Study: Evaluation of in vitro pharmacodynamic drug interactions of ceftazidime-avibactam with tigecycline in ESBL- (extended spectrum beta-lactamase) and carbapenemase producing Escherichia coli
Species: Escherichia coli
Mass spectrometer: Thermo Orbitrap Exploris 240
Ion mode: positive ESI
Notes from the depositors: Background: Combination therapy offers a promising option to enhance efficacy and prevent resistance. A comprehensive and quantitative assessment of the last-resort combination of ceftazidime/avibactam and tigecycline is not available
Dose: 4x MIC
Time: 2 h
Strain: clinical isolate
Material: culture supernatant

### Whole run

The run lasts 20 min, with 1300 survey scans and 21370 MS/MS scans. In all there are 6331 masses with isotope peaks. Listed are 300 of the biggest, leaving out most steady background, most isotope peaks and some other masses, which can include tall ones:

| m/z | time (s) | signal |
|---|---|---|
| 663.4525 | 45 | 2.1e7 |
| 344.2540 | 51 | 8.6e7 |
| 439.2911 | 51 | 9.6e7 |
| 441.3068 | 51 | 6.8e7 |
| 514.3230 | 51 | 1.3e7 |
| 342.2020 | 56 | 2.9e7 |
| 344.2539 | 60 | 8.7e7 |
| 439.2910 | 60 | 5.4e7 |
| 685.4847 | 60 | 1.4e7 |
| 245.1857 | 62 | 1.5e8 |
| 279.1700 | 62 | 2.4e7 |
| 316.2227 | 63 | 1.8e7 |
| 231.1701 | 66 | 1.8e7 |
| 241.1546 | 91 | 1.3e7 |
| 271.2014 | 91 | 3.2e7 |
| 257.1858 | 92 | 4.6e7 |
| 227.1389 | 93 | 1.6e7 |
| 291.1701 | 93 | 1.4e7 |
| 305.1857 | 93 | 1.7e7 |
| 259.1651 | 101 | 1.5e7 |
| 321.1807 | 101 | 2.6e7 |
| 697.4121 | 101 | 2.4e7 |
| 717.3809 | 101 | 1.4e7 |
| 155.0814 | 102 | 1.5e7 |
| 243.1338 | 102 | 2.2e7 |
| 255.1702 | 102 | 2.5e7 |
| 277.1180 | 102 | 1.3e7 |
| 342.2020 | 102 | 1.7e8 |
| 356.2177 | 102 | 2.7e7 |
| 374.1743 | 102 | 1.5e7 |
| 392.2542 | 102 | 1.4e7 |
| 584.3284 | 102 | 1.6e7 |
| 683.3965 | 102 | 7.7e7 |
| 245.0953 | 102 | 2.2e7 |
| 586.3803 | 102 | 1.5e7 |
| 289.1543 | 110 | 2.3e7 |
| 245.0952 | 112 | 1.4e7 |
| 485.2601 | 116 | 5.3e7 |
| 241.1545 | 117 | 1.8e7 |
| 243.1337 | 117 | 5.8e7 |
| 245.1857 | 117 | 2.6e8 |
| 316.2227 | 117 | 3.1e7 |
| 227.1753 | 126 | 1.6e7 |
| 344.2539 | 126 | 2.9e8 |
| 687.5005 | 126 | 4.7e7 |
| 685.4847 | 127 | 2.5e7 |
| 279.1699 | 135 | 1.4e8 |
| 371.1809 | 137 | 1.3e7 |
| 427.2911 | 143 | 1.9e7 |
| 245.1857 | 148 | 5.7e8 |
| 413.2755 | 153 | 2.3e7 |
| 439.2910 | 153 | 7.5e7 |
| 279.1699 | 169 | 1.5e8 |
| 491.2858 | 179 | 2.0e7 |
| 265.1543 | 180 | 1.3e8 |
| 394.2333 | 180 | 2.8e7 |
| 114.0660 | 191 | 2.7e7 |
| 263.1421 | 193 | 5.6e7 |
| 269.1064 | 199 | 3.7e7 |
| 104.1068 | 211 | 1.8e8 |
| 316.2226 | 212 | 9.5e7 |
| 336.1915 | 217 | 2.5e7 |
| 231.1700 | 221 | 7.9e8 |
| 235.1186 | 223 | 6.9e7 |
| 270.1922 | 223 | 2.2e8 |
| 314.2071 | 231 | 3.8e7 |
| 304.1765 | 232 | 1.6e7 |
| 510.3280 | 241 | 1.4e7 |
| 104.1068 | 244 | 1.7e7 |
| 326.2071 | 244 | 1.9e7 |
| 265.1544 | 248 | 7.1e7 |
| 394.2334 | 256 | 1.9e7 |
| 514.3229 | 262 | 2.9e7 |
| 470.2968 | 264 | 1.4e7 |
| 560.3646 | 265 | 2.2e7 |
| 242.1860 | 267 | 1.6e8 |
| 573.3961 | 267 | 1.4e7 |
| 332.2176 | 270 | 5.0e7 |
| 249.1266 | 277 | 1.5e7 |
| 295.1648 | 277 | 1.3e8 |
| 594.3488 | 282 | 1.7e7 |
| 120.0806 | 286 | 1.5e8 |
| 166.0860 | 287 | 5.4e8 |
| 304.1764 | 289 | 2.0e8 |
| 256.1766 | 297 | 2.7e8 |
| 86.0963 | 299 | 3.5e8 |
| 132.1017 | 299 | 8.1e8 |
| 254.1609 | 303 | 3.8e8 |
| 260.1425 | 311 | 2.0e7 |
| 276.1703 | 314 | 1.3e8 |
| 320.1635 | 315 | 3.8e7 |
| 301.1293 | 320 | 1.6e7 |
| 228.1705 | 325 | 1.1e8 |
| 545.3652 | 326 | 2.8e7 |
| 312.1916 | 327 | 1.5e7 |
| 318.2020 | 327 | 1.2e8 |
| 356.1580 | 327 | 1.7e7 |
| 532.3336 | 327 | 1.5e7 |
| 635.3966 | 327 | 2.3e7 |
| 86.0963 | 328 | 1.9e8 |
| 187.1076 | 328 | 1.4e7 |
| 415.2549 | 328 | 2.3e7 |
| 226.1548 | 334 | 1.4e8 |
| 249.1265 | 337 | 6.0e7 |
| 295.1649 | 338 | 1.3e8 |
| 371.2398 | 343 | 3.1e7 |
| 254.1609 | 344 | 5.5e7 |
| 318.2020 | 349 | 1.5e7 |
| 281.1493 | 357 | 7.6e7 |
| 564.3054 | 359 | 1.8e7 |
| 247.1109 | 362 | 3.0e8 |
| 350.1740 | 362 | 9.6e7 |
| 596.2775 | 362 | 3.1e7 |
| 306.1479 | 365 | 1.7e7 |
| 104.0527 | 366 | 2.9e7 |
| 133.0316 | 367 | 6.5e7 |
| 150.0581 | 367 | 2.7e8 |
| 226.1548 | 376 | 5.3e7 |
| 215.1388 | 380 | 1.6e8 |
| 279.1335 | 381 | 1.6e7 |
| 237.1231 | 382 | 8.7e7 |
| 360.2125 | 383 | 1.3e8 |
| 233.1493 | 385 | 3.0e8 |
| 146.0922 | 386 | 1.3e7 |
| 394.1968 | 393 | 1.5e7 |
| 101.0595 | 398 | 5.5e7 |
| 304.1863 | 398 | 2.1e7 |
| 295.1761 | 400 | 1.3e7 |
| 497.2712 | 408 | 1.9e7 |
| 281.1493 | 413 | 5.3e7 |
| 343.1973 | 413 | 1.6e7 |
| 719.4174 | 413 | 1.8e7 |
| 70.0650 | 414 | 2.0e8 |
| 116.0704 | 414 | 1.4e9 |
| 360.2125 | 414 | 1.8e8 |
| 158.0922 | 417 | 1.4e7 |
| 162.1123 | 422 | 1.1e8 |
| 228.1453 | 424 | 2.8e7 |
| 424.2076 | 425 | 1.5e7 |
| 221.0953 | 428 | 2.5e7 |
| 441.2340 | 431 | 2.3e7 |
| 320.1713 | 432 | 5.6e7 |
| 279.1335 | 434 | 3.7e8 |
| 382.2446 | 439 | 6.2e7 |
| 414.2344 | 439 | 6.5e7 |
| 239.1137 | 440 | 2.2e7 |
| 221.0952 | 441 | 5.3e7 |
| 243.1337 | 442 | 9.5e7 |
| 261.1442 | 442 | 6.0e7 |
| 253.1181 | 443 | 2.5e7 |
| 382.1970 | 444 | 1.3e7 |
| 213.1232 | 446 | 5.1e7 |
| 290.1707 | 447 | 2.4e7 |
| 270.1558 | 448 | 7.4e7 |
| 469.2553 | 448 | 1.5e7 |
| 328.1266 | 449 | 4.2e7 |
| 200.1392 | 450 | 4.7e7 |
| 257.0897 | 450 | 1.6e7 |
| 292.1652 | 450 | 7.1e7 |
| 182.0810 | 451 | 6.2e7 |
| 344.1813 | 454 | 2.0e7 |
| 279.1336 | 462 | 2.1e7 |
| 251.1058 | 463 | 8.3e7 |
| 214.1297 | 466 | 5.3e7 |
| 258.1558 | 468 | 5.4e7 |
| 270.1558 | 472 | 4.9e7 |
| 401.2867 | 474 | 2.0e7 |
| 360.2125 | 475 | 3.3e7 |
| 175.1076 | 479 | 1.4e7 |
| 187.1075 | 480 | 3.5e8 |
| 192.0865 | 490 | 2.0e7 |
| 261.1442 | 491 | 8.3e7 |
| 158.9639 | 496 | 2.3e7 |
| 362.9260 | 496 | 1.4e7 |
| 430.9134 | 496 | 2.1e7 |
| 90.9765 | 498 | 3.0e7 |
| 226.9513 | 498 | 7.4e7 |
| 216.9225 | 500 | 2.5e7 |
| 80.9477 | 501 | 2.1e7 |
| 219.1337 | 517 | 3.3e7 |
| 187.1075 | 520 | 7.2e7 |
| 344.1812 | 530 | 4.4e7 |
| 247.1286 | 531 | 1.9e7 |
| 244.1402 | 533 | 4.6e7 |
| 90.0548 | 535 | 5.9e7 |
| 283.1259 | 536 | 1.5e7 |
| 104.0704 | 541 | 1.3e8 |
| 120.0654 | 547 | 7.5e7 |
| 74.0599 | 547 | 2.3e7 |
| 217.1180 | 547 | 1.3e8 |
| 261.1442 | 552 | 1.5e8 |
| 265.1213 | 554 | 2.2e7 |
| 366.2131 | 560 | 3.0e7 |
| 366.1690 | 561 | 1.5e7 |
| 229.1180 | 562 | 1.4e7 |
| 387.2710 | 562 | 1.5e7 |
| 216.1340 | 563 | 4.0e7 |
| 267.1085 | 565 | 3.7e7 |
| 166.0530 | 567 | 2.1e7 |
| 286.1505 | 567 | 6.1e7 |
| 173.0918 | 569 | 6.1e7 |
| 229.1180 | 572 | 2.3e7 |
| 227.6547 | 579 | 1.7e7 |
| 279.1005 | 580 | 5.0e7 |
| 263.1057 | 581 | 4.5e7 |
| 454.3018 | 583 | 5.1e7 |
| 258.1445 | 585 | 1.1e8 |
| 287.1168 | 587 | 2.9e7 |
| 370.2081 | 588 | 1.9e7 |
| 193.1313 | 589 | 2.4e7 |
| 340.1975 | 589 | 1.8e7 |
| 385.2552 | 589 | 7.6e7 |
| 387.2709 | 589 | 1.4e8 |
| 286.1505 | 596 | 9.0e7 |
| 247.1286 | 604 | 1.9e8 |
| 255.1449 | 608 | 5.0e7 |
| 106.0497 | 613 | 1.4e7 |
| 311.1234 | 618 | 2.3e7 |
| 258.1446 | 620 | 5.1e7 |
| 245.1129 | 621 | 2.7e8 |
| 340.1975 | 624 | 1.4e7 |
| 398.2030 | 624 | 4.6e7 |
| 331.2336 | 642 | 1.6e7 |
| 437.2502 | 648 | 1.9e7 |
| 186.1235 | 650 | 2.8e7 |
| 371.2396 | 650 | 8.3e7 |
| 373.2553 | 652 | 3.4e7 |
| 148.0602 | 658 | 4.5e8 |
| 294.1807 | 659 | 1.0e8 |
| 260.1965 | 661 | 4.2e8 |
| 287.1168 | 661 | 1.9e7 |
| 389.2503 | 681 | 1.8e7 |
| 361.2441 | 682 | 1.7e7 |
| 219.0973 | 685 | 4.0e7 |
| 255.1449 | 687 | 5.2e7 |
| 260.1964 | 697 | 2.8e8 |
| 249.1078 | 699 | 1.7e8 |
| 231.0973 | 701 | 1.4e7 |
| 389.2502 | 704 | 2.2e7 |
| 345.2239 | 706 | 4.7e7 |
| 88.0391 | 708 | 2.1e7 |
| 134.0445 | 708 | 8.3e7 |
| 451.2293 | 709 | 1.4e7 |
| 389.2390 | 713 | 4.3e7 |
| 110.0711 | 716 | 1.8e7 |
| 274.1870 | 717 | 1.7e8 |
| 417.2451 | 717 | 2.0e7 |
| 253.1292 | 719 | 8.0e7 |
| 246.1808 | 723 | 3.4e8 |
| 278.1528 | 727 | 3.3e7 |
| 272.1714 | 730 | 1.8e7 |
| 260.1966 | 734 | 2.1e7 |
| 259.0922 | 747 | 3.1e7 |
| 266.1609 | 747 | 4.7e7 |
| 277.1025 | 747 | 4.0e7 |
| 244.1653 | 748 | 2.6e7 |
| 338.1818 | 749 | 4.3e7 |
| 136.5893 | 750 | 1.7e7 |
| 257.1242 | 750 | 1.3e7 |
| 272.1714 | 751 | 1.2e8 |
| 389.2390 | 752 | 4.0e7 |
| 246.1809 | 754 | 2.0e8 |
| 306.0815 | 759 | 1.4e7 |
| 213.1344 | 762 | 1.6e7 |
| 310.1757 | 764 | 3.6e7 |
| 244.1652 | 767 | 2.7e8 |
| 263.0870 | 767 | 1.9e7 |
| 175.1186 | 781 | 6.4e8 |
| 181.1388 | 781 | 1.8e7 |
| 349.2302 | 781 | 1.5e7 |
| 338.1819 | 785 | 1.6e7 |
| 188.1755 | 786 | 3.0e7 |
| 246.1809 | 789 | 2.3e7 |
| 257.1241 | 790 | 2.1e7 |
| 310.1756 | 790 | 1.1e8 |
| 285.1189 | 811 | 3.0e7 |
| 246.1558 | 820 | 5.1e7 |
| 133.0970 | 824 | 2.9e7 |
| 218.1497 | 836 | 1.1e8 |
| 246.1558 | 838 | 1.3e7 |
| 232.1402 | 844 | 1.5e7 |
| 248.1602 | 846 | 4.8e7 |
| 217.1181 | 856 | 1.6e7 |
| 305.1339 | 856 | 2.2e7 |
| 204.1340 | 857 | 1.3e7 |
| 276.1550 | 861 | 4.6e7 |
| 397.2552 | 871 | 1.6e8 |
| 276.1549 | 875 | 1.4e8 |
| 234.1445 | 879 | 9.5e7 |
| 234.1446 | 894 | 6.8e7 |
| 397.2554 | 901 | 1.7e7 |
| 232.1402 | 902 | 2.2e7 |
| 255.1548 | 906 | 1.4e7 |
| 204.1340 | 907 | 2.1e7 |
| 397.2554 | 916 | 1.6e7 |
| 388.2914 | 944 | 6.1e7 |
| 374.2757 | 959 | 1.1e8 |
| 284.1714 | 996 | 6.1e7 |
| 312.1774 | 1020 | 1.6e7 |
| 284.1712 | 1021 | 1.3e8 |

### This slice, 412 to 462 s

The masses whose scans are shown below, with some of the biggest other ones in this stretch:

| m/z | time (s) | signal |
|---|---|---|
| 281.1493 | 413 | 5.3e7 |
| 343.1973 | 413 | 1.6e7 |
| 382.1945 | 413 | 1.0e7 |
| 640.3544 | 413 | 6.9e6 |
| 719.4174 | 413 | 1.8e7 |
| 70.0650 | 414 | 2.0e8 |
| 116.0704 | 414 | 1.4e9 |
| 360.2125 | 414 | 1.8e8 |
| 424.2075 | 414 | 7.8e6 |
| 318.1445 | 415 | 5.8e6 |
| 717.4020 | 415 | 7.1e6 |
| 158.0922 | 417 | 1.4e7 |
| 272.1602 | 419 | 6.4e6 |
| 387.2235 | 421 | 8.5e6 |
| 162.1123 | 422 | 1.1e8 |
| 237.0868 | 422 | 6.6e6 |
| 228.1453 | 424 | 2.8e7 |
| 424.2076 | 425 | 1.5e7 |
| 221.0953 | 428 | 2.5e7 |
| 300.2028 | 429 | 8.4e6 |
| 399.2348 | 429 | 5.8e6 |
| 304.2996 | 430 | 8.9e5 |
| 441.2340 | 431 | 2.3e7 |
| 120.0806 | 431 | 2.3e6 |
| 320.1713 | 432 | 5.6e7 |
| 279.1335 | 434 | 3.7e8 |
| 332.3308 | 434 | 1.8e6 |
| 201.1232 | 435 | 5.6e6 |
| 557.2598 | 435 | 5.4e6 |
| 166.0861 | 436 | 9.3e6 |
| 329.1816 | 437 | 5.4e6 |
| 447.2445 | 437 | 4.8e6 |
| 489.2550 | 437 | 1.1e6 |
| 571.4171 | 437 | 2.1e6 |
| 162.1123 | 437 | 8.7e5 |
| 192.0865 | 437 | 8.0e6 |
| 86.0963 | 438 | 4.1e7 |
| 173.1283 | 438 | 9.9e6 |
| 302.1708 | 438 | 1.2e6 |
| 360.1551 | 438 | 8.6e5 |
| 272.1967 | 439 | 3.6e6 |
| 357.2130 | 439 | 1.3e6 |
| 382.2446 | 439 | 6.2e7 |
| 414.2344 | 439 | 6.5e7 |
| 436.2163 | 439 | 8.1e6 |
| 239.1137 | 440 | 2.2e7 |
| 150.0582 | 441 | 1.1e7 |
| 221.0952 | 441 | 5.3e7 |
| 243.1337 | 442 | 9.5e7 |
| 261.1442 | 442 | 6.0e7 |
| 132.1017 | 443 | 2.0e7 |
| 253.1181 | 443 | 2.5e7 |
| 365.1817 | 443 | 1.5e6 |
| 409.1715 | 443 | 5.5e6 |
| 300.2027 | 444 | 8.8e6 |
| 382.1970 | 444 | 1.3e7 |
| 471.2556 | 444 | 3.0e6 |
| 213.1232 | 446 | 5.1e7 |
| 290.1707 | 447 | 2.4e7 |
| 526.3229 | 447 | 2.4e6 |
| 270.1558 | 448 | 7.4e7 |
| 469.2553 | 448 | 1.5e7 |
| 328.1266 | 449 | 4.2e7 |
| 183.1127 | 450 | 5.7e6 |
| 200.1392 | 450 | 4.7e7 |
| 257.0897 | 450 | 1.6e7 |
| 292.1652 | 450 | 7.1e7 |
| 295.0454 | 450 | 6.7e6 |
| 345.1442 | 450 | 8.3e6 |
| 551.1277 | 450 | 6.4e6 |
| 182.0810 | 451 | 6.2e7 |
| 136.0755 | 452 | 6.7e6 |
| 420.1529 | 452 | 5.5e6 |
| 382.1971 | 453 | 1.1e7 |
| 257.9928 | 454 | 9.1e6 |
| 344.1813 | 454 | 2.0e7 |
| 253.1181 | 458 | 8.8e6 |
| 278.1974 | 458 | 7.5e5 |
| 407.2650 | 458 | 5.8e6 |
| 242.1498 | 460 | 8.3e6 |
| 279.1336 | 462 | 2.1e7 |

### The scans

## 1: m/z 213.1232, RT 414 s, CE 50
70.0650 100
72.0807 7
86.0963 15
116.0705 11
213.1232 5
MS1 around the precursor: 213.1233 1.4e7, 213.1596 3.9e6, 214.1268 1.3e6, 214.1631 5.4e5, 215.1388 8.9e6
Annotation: Composition C10H17N2O3+; not identified further.
Peak formulas, by exact mass: 70.0650 C4H8N+; 72.0807 C4H10N+; 86.0963 C5H12N+; 116.0705 C5H10NO2+ (loss of C5H7NO); 213.1232 C10H17N2O3+ precursor

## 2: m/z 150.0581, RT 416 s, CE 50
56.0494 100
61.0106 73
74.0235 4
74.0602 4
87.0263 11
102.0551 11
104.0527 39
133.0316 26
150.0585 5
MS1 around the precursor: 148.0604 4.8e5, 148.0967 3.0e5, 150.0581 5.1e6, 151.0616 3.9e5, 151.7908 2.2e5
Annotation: Neutral formula C5H11NO2S ([M+H]+); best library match Methionine, SMILES OC(=O)C(N)CCSC.
Peak formulas, by exact mass: 56.0494 C3H6N+ (loss of C2H6O2S); 61.0106 C2H5S+ (loss of C3H7NO2); 74.0235 C2H4NO2+ (loss of C3H8S); 74.0602 C3H8NO+ (loss of C2H4OS); 87.0263 C4H7S+ (loss of CH5NO2); 102.0551 C4H8NO2+ (loss of CH4S); 104.0527 C4H10NS+ (loss of CH2O2); 133.0316 C5H9O2S+ (loss of NH3); 150.0585 C5H12NO2S+ precursor

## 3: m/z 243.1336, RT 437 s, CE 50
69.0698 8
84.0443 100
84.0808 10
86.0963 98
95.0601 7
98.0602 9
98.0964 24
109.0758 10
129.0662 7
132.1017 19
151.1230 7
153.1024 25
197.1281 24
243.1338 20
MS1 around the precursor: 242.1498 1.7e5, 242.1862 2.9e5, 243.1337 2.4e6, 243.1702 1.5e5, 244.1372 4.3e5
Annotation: Composition C11H19N2O4+; not identified further.
Peak formulas, by exact mass: 69.0698 C5H9+; 84.0443 C4H6NO+; 84.0808 C5H10N+; 86.0963 C5H12N+; 95.0601 C5H7N2+; 98.0602 C5H8NO+; 98.0964 C6H12N+; 109.0758 C6H9N2+; 129.0662 C5H9N2O2+; 132.1017 C6H14NO2+; 151.1230 C9H15N2+ (loss of C2H4O4); 153.1024 C8H13N2O+ (loss of C3H6O3); 197.1281 C10H17N2O2+ (loss of CH2O2); 243.1338 C11H19N2O4+ precursor

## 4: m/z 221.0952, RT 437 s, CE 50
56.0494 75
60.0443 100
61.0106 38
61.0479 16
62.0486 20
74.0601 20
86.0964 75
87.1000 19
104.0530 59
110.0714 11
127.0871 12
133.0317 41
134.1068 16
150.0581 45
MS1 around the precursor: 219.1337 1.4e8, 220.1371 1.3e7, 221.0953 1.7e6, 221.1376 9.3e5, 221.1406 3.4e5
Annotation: Likely formula C8H16N2O3S ([M+H]+, ion C8H17N2O3S+).
Ranked candidates for C8H16N2O3S [M+H]+: Alanyl-methionine, CSCCC(NC(=O)C(C)N)C(=O)O (0.45); not listed (0.55)
Peak formulas, by exact mass: 56.0494 C3H6N+; 60.0443 C2H6NO+; 61.0106 C2H5S+; 74.0601 C3H8NO+; 86.0964 C5H12N+; 104.0530 C4H10NS+; 127.0871 C6H11N2O+ (loss of C2H6O2S); 133.0317 C5H9O2S+ (loss of C3H8N2O); 150.0581 C5H12NO2S+ (loss of C3H5NO)

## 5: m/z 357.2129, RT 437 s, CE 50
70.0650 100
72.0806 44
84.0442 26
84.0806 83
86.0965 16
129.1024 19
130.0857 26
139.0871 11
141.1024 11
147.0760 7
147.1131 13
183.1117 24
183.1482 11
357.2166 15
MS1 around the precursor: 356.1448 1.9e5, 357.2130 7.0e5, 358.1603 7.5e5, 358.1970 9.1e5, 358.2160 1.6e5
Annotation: Likely formula C16H28N4O5 ([M+H]+, ion C16H29N4O5+).
Ranked candidates for C16H28N4O5 [M+H]+: PyroGlu-Val-Lys, CC(C)C(NC(=O)C1CCC(=O)N1)C(=O)NC(CCCCN)C(=O)O (0.19); not listed (0.81)
Peak formulas, by exact mass: 70.0650 C4H8N+; 72.0806 C4H10N+; 84.0442 C4H6NO+; 84.0806 C5H10N+; 86.0965 C5H12N+; 129.1024 C6H13N2O+; 130.0857 C6H12NO2+; 139.0871 C7H11N2O+; 141.1024 C7H13N2O+; 147.0760 C5H11N2O3+; 147.1131 C6H15N2O2+; 183.1117 C9H15N2O2+; 183.1482 C10H19N2O+; 357.2166 C16H29N4O5+ precursor

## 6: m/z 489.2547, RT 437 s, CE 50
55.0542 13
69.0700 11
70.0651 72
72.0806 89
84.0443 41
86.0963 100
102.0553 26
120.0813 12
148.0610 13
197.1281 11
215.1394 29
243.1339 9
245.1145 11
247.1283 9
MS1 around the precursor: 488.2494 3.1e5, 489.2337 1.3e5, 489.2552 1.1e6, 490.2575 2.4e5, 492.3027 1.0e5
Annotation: Likely formula C21H36N4O9 ([M+H]+, ion C21H37N4O9+).
Peak formulas, by exact mass: 55.0542 C4H7+; 69.0700 C5H9+; 70.0651 C4H8N+; 72.0806 C4H10N+; 84.0443 C4H6NO+; 86.0963 C5H12N+; 102.0553 C4H8NO2+; 120.0813 C8H10N+; 148.0610 C5H10NO4+; 197.1281 C10H17N2O2+; 215.1394 C10H19N2O3+; 243.1339 C11H19N2O4+; 247.1283 C10H19N2O5+

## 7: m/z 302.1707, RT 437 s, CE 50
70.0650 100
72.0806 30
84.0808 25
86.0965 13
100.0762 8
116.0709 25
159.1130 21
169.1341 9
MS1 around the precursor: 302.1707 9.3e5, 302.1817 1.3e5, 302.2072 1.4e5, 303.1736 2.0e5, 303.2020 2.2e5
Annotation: Likely formula C13H23N3O5 ([M+H]+, ion C13H24N3O5+).
Peak formulas, by exact mass: 70.0650 C4H8N+; 72.0806 C4H10N+; 84.0808 C5H10N+; 86.0965 C5H12N+; 100.0762 C5H10NO+; 116.0709 C5H10NO2+; 159.1130 C7H15N2O2+; 169.1341 C9H17N2O+

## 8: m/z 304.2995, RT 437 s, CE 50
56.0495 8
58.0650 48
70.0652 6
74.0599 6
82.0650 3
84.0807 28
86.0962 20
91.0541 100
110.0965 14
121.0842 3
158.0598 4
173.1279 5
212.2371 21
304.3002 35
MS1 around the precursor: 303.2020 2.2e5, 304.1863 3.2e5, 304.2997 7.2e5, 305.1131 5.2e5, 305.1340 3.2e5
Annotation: Composition C21H38N+; not identified further.
Peak formulas, by exact mass: 56.0495 C3H6N+; 58.0650 C3H8N+; 70.0652 C4H8N+; 84.0807 C5H10N+; 86.0962 C5H12N+; 91.0541 C7H7+; 110.0965 C7H12N+; 212.2371 C14H30N+ (loss of C7H8); 304.3002 C21H38N+ precursor

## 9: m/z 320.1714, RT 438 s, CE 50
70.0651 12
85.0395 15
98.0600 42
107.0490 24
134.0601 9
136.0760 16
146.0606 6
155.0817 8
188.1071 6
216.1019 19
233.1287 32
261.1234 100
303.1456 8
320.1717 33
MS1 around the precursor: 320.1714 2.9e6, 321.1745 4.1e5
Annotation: Likely formula C15H21N5O3 ([M+H]+, ion C15H22N5O3+).
Ranked candidates for C15H21N5O3 [M+H]+: N=C(N)NCCCC1NC(=O)C(Cc2ccc(O)cc2)NC1=O (0.50); not listed (0.50)
Peak formulas, by exact mass: 70.0651 C4H8N+; 85.0395 C3H5N2O+; 98.0600 C5H8NO+; 107.0490 C7H7O+; 134.0601 C8H8NO+; 136.0760 C8H10NO+; 146.0606 C9H8NO+; 155.0817 C7H11N2O2+; 188.1071 C12H14NO+; 216.1019 C13H14NO2+; 233.1287 C13H17N2O2+ (loss of C2H5N3O); 261.1234 C14H17N2O3+ (loss of CH5N3); 303.1456 C15H19N4O3+ (loss of NH3); 320.1717 C15H22N5O3+ precursor

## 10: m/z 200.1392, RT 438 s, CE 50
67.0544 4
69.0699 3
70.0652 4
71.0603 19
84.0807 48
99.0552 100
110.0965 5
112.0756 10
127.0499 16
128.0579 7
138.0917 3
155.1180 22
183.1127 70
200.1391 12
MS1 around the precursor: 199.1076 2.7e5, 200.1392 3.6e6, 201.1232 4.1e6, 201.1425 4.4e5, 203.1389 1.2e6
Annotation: Composition C9H18N3O2+; not identified further.
Ranked candidates for C9H17N3O2 [M+H]+: 3-(4-aminobutyl)-6-methylpiperazine-2,5-dione, CC1NC(=O)C(CCCCN)NC1=O (0.27); not listed (0.73)
Peak formulas, by exact mass: 71.0603 C3H7N2+; 84.0807 C5H10N+; 99.0552 C4H7N2O+; 110.0965 C7H12N+ (loss of C2H6N2O2); 112.0756 C6H10NO+ (loss of C3H8N2O); 127.0499 C5H7N2O2+ (loss of C4H11N); 155.1180 C8H15N2O+ (loss of CH3NO); 183.1127 C9H15N2O2+ (loss of NH3); 200.1391 C9H18N3O2+ precursor

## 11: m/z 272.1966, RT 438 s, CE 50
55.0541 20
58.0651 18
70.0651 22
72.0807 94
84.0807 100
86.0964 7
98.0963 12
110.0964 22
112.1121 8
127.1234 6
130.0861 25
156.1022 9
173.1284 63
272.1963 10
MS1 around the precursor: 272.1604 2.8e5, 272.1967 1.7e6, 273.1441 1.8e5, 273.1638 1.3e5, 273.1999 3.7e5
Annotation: Likely formula C13H25N3O3 ([M+H]+, ion C13H26N3O3+). Class: Carboxylic acids and derivatives.
Peak formulas, by exact mass: 55.0541 C4H7+; 58.0651 C3H8N+; 70.0651 C4H8N+; 72.0807 C4H10N+; 84.0807 C5H10N+; 86.0964 C5H12N+; 98.0963 C6H12N+; 110.0964 C7H12N+; 112.1121 C7H14N+; 127.1234 C7H15N2+; 130.0861 C6H12NO2+; 156.1022 C8H14NO2+; 173.1284 C8H17N2O2+ (loss of C5H9NO); 272.1963 C13H26N3O3+ precursor

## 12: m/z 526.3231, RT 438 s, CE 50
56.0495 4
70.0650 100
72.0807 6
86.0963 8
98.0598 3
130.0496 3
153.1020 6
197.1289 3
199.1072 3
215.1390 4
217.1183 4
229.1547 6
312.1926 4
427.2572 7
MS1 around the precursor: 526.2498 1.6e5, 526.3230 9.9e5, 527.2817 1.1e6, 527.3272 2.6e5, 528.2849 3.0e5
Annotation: Likely formula C25H43N5O7 ([M+H]+, ion C25H44N5O7+).
Peak formulas, by exact mass: 70.0650 C4H8N+; 72.0807 C4H10N+; 86.0963 C5H12N+; 153.1020 C8H13N2O+; 217.1183 C9H17N2O4+; 229.1547 C11H21N2O3+

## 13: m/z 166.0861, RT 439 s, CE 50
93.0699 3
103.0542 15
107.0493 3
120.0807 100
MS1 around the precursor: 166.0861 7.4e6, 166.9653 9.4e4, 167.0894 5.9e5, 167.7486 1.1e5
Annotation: Phenylalanine, C9H11NO2, [M+H]+, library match (level 2). SMILES NC(Cc1ccccc1)C(=O)O.
Peak formulas, by exact mass: 93.0699 C7H9+ (loss of C2H3NO2); 103.0542 C8H7+ (loss of CH5NO2); 107.0493 C7H7O+ (loss of C2H5NO); 120.0807 C8H10N+ (loss of CH2O2)

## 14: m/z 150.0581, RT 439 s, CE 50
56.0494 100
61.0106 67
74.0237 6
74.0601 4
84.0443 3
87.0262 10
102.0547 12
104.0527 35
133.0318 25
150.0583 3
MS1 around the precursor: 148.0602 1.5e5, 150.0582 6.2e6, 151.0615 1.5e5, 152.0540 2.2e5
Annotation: C5H11NO2S, seen as [M+H]+. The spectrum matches Methionine, CSCCC(N)C(=O)O (MSI level 2).
Peak formulas, by exact mass: 56.0494 C3H6N+ (loss of C2H6O2S); 61.0106 C2H5S+ (loss of C3H7NO2); 74.0237 C2H4NO2+ (loss of C3H8S); 74.0601 C3H8NO+ (loss of C2H4OS); 84.0443 C4H6NO+; 87.0262 C4H7S+ (loss of CH5NO2); 102.0547 C4H8NO2+ (loss of CH4S); 104.0527 C4H10NS+ (loss of CH2O2); 133.0318 C5H9O2S+ (loss of NH3); 150.0583 C5H12NO2S+ precursor

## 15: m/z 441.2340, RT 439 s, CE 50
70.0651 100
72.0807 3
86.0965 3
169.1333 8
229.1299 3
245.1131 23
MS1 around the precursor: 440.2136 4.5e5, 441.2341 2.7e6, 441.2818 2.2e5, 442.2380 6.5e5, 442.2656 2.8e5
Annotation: Likely formula C20H32N4O7 ([M+H]+, ion C20H33N4O7+).
Ranked candidates for C20H32N4O7 [M+H]+: CC(C)C(NC(=O)C1CCCN1)C(=O)N1CCCC1C(=O)NC(CCC(=O)O)C(=O)O (in silico) (0.16); CC(C)C(N)C(=O)N1CCCC1C(=O)N1CCCC1C(=O)NC(CCC(=O)O)C(=O)O (in silico) (0.03); not listed (0.81)
Peak formulas, by exact mass: 70.0651 C4H8N+; 169.1333 C9H17N2O+; 245.1131 C10H17N2O5+

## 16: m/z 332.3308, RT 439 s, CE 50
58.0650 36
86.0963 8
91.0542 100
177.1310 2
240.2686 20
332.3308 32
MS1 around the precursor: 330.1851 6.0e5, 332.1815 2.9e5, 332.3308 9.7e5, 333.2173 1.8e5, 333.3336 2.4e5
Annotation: Composition C23H42N+; not identified further.
Peak formulas, by exact mass: 58.0650 C3H8N+; 86.0963 C5H12N+; 91.0542 C7H7+; 240.2686 C16H34N+ (loss of C7H8); 332.3308 C23H42N+ precursor

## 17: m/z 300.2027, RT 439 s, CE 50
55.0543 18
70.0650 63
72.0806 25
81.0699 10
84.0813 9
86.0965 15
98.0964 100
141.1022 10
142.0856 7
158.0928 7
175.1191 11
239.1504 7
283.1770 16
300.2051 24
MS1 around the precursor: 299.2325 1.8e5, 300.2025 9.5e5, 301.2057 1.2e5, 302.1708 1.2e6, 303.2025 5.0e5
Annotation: Likely formula C13H25N5O3 ([M+H]+, ion C13H26N5O3+). Class: Carboxylic acids and derivatives.
Peak formulas, by exact mass: 55.0543 C4H7+; 70.0650 C4H8N+; 72.0806 C4H10N+; 81.0699 C6H9+; 84.0813 C5H10N+; 86.0965 C5H12N+; 98.0964 C6H12N+; 141.1022 C7H13N2O+; 142.0856 C7H12NO2+; 158.0928 C6H12N3O2+; 175.1191 C6H15N4O2+; 239.1504 C11H19N4O2+ (loss of C2H7NO); 283.1770 C13H23N4O3+ (loss of NH3); 300.2051 C13H26N5O3+ precursor

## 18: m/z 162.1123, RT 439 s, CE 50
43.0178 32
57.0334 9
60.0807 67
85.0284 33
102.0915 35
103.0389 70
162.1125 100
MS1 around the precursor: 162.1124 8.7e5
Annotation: Composition C7H16NO3+; not identified further.
Peak formulas, by exact mass: 43.0178 C2H3O+; 57.0334 C3H5O+; 60.0807 C3H10N+; 85.0284 C4H5O2+; 102.0915 C5H12NO+ (loss of C2H4O2); 103.0389 C4H7O3+ (loss of C3H9N); 162.1125 C7H16NO3+ precursor

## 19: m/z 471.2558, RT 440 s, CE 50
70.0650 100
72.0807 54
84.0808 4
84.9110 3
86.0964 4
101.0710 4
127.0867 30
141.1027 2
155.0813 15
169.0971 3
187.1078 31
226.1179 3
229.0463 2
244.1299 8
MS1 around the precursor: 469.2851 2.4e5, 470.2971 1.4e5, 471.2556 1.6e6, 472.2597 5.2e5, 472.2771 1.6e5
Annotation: Composition C20H35N6O7+; not identified further.
Peak formulas, by exact mass: 70.0650 C4H8N+; 72.0807 C4H10N+; 127.0867 C6H11N2O+; 155.0813 C7H11N2O2+; 187.1078 C8H15N2O3+

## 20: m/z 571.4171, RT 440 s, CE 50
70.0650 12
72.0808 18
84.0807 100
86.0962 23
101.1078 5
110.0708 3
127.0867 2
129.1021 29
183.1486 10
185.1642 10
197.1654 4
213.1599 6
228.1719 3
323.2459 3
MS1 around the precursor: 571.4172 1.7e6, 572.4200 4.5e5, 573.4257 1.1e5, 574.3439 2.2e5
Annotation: Composition C28H55N6O6+; not identified further.
Peak formulas, by exact mass: 70.0650 C4H8N+; 72.0808 C4H10N+; 84.0807 C5H10N+; 86.0962 C5H12N+; 101.1078 C5H13N2+; 129.1021 C6H13N2O+; 183.1486 C10H19N2O+; 185.1642 C10H21N2O+; 197.1654 C11H21N2O+; 213.1599 C11H21N2O2+

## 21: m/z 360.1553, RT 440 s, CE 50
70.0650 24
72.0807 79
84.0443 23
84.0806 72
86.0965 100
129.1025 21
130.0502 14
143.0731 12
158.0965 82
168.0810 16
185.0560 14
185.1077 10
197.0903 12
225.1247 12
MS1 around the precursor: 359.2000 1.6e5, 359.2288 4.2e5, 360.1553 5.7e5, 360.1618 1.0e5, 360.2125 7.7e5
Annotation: Likely formula C18H21N3O5 ([M+H]+, ion C18H22N3O5+).
Ranked candidates for C18H21N3O5 [M+H]+: CC1NC(C(=O)NC(CCC(=O)O)C(=O)O)Cc2c1[nH]c1ccccc21 (in silico) (0.15); not listed (0.85)
Peak formulas, by exact mass: 70.0650 C4H8N+; 72.0807 C4H10N+; 84.0443 C4H6NO+; 84.0806 C5H10N+; 86.0965 C5H12N+; 129.1025 C6H13N2O+; 130.0502 C5H8NO3+; 143.0731 C10H9N+•; 158.0965 C11H12N+; 168.0810 C12H10N+; 185.0560 C7H9N2O4+; 185.1077 C12H13N2+

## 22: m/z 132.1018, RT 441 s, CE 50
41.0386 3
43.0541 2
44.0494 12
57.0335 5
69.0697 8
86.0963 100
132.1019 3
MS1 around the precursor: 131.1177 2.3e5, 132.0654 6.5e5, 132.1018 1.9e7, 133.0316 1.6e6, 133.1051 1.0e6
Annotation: Level 3: C6H13NO2 | [M+H]+ | Leucine or isomer | CC(C)CC(N)C(=O)O Alternative with the same formula: Norleucine (CCCCC(N)C(=O)O).
Peak formulas, by exact mass: 41.0386 C3H5+ (loss of C3H9NO2); 43.0541 C3H7+ (loss of C3H7NO2); 44.0494 C2H6N+ (loss of C4H8O2); 69.0697 C5H9+ (loss of CH5NO2); 86.0963 C5H12N+ (loss of CH2O2); 132.1019 C6H14NO2+ precursor

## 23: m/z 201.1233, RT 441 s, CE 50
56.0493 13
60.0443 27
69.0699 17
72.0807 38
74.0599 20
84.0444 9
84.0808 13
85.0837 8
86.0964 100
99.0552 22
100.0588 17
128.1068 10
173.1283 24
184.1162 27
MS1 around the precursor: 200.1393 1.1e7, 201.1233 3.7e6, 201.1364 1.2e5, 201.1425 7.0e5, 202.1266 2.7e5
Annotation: Composition C9H17N2O3+; not identified further.
Ranked candidates for C9H16N2O3 [M+H]+: Cyclo-(Ile-Ser), CCC(C)C1NC(=O)C(CO)NC1=O (0.10); CC(C)CC1N=C(O)C(CO)N=C1O (0.04); not listed (0.86)
Peak formulas, by exact mass: 56.0493 C3H6N+; 60.0443 C2H6NO+; 69.0699 C5H9+; 72.0807 C4H10N+; 74.0599 C3H8NO+; 84.0444 C4H6NO+; 84.0808 C5H10N+; 86.0964 C5H12N+; 99.0552 C4H7N2O+; 128.1068 C7H14NO+ (loss of C2H3NO2); 173.1283 C8H17N2O2+ (loss of CO)

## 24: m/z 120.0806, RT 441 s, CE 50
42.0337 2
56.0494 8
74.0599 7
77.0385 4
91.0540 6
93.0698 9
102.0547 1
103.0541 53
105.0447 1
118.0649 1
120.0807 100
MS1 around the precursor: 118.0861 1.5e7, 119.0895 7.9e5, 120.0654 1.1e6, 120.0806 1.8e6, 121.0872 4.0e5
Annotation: Composition C8H10N+; not identified further. Possibly formed in the source.
Peak formulas, by exact mass: 56.0494 C3H6N+ (loss of C5H4); 77.0385 C6H5+ (loss of C2H5N); 91.0540 C7H7+ (loss of CH3N); 93.0698 C7H9+ (loss of HCN); 103.0541 C8H7+ (loss of NH3); 120.0807 C8H10N+ precursor

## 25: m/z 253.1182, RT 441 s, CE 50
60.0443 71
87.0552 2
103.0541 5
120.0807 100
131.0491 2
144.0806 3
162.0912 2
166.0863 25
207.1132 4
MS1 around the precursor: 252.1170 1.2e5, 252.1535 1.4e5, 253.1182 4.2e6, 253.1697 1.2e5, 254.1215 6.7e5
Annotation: Formula C12H16N2O4, ion [M+H]+. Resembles Ser-phe (NC(CO)C(=O)NC(Cc1ccccc1)C(=O)O) but not peak for peak; possibly an isomer.
Peak formulas, by exact mass: 60.0443 C2H6NO+; 87.0552 C3H7N2O+; 120.0807 C8H10N+; 131.0491 C9H7O+; 144.0806 C10H10N+; 162.0912 C10H12NO+ (loss of C2H5NO3); 166.0863 C9H12NO2+ (loss of C3H5NO2); 207.1132 C11H15N2O2+ (loss of CH2O2)

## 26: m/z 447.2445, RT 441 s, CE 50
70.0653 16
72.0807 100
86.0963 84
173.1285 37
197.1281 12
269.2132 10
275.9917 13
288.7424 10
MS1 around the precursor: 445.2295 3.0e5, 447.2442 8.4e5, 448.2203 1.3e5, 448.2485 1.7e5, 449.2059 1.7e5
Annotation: Likely formula C19H34N4O8 ([M+H]+, ion C19H35N4O8+). Class: Polypeptides.
Ranked candidates for C19H34N4O8 [M+H]+: CCC(C)C(N)C(=O)NC(C(=O)NC(C(=O)NC(CC(=O)O)C(=O)O)C(C)C)C(C)O (in silico) (0.14); not listed (0.86)
Peak formulas, by exact mass: 70.0653 C4H8N+; 72.0807 C4H10N+; 86.0963 C5H12N+; 173.1285 C8H17N2O2+; 197.1281 C10H17N2O2+

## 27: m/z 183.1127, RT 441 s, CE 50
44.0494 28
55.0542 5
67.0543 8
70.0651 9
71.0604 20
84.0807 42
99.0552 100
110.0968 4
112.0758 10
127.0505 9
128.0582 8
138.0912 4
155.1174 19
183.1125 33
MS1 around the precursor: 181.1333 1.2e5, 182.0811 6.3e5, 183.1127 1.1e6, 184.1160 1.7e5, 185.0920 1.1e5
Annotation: Comes out with scan 10, whose fragments include this mass, so it may be a piece formed before the scan. Without that clue: Composition C9H15N2O2+; not identified further.
Peak formulas, by exact mass: 44.0494 C2H6N+; 55.0542 C4H7+; 67.0543 C5H7+; 70.0651 C4H8N+; 71.0604 C3H7N2+; 84.0807 C5H10N+ (loss of C4H5NO2); 99.0552 C4H7N2O+ (loss of C5H8O); 110.0968 C7H12N+ (loss of C2H3NO2); 112.0758 C6H10NO+ (loss of C3H5NO); 127.0505 C5H7N2O2+ (loss of C4H8); 138.0912 C8H12NO+ (loss of CH3NO); 155.1174 C8H15N2O+ (loss of CO); 183.1125 C9H15N2O2+ precursor

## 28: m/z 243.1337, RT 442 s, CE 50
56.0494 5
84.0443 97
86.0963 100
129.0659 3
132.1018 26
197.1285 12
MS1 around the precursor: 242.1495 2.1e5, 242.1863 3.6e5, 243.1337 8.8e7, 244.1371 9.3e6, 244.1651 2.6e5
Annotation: Composition C11H19N2O4+; not identified further.
Peak formulas, by exact mass: 56.0494 C3H6N+; 84.0443 C4H6NO+; 86.0963 C5H12N+; 132.1018 C6H14NO2+; 197.1285 C10H17N2O2+ (loss of CH2O2)

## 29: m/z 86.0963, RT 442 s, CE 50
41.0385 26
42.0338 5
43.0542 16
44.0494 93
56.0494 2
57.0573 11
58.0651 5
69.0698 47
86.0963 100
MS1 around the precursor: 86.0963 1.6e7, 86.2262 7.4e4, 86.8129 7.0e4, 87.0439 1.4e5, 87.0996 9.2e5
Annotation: Composition C5H12N+; not identified further.
Peak formulas, by exact mass: 41.0385 C3H5+ (loss of C2H7N); 42.0338 C2H4N+ (loss of C3H8); 43.0542 C3H7+ (loss of C2H5N); 44.0494 C2H6N+ (loss of C3H6); 58.0651 C3H8N+ (loss of C2H4); 69.0698 C5H9+ (loss of NH3); 86.0963 C5H12N+ precursor

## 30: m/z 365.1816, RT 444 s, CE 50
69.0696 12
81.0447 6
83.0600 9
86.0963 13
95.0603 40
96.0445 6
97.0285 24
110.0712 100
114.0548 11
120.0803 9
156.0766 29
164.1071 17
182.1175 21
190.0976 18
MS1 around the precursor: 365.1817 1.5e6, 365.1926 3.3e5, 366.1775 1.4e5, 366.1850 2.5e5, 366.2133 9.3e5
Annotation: Ion formula probably C17H25N4O5+.
Peak formulas, by exact mass: 69.0696 C5H9+; 81.0447 C4H5N2+; 83.0600 C4H7N2+; 86.0963 C5H12N+; 95.0603 C5H7N2+; 96.0445 C5H6NO+; 97.0285 C5H5O2+; 110.0712 C5H8N3+; 114.0548 C5H8NO2+; 120.0803 C8H10N+; 156.0766 C6H10N3O2+; 164.1071 C10H14NO+; 182.1175 C10H16NO2+; 190.0976 C10H12N3O+

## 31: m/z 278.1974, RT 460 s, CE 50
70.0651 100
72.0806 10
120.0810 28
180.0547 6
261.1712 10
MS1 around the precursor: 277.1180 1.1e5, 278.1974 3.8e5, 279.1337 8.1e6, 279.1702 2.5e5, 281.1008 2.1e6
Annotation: Ion formula probably C14H24N5O+.
Peak formulas, by exact mass: 70.0651 C4H8N+; 72.0806 C4H10N+; 120.0810 C8H10N+; 261.1712 C14H21N4O+ (loss of NH3)

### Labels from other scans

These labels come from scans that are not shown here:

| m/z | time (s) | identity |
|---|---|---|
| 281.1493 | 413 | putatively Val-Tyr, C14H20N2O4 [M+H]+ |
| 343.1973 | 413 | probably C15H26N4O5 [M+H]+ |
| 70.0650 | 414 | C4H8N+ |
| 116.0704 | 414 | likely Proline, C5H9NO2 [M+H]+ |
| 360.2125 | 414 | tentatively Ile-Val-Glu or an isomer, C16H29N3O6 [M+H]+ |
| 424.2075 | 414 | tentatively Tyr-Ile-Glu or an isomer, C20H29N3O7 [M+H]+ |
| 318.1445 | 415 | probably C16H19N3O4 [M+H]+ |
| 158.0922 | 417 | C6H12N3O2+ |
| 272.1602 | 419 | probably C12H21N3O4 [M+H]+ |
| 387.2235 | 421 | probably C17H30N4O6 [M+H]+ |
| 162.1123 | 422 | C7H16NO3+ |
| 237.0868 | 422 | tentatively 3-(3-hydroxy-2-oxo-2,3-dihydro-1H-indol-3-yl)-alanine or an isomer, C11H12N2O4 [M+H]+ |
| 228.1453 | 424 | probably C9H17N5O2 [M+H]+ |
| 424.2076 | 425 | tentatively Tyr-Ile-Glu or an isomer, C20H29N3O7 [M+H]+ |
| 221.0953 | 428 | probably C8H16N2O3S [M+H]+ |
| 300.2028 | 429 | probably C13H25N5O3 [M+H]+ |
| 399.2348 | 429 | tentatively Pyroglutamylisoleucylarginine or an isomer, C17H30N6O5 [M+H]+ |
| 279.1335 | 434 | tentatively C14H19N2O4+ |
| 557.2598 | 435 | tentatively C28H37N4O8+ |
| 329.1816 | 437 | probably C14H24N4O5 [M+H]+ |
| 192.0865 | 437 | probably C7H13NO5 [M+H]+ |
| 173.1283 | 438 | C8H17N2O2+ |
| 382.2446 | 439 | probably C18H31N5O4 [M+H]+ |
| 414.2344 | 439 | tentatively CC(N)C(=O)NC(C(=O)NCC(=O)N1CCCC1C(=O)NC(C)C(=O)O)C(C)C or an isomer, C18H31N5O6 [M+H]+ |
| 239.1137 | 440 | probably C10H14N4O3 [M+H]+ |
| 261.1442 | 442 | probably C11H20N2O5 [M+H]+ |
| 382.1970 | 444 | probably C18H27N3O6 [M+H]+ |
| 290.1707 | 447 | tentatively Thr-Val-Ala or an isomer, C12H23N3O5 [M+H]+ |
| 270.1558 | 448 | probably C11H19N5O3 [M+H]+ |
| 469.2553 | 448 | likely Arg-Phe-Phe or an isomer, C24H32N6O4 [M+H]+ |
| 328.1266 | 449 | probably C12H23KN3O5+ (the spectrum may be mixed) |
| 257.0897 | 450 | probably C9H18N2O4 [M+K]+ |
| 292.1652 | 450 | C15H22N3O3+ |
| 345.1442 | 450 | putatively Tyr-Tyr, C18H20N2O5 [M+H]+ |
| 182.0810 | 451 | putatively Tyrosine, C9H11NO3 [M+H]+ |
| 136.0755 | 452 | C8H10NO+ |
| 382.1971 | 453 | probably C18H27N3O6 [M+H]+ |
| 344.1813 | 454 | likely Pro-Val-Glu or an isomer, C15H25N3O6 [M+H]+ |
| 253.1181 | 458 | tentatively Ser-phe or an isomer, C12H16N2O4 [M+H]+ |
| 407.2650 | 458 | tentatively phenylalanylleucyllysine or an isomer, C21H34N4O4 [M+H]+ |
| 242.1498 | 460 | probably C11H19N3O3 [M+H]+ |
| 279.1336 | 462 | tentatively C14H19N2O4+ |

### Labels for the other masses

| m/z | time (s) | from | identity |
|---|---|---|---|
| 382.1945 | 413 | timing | probably [M+Na]+ of the molecule that gives 360.2125 (tentatively Ile-Val-Glu or an isomer) |
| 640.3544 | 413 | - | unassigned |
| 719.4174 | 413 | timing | probably [2M+H]+ of the molecule that gives 360.2125 (tentatively Ile-Val-Glu or an isomer) |
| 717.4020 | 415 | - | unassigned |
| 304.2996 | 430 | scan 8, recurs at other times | C21H38N+ (perhaps background, or a peak's tail) |
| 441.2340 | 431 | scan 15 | probably C20H32N4O7 [M+H]+ |
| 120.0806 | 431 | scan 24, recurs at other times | C8H10N+ (perhaps background, or a peak's tail) |
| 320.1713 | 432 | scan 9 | probably C15H21N5O3 [M+H]+ |
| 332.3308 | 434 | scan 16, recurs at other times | C23H42N+ (perhaps background, or a peak's tail) |
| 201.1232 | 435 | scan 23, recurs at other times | C9H17N2O3+ (perhaps background, or a peak's tail) |
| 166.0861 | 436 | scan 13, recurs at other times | putatively Phenylalanine, C9H11NO2 [M+H]+ (perhaps background, or a peak's tail) |
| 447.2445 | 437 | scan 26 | probably C19H34N4O8 [M+H]+ |
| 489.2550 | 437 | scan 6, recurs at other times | probably C21H36N4O9 [M+H]+ (perhaps background, or a peak's tail) |
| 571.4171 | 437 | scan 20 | C28H55N6O6+ |
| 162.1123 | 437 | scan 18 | C7H16NO3+ |
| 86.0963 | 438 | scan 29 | C5H12N+ |
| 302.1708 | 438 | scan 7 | probably C13H23N3O5 [M+H]+ |
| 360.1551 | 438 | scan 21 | probably C18H21N3O5 [M+H]+ |
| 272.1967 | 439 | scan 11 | probably C13H25N3O3 [M+H]+ |
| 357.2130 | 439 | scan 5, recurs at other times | probably C16H28N4O5 [M+H]+ (perhaps background, or a peak's tail) |
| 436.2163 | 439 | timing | probably [M+Na]+ of the molecule that gives 414.2344 (C18H31N5O6) |
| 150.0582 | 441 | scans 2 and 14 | putatively Methionine, C5H11NO2S [M+H]+ |
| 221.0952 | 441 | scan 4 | probably C8H16N2O3S [M+H]+ |
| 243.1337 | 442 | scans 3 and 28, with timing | probably [M+H-H2O]+ of the molecule that gives 261.1442 (C11H20N2O5) |
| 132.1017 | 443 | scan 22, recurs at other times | tentatively Leucine or an isomer, C6H13NO2 [M+H]+ (perhaps background, or a peak's tail) |
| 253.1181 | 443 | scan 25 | tentatively Ser-phe or an isomer, C12H16N2O4 [M+H]+ |
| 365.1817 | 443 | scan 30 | tentatively C17H25N4O5+ |
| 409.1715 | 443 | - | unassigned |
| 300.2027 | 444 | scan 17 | probably C13H25N5O3 [M+H]+ |
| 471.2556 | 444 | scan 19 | C20H35N6O7+ |
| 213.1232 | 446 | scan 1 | C10H17N2O3+ |
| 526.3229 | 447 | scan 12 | probably C25H43N5O7 [M+H]+ |
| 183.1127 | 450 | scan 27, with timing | C9H15N2O2+, probably an in-source fragment of the molecule that gives 200.1392 (C9H18N3O2+) |
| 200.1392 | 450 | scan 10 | C9H18N3O2+ |
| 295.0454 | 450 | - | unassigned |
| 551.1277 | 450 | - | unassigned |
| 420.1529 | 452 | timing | probably [M+K]+ of the molecule that gives 382.1971 (C18H27N3O6) |
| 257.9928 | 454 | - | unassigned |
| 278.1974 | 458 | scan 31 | tentatively C14H24N5O+ |

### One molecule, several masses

- At 414 s, 3 masses probably come from one molecule, tentatively Ile-Val-Glu or an isomer (C16H29N3O6): 360.2125 [M+H]+, 382.1945 [M+Na]+ and 719.4174 [2M+H]+.
- At 439 s, 2 masses probably come from one molecule, tentatively CC(N)C(=O)NC(C(=O)NCC(=O)N1CCCC1C(=O)NC(C)C(=O)O)C(C)C or an isomer (C18H31N5O6): 414.2344 [M+H]+ and 436.2163 [M+Na]+.
- At 442 s, 2 masses probably come from one molecule, C11H20N2O5: 261.1442 [M+H]+ and 243.1337 [M+H-H2O]+.
- At 453 s, 2 masses probably come from one molecule, C18H27N3O6: 382.1971 [M+H]+ and 420.1529 [M+K]+.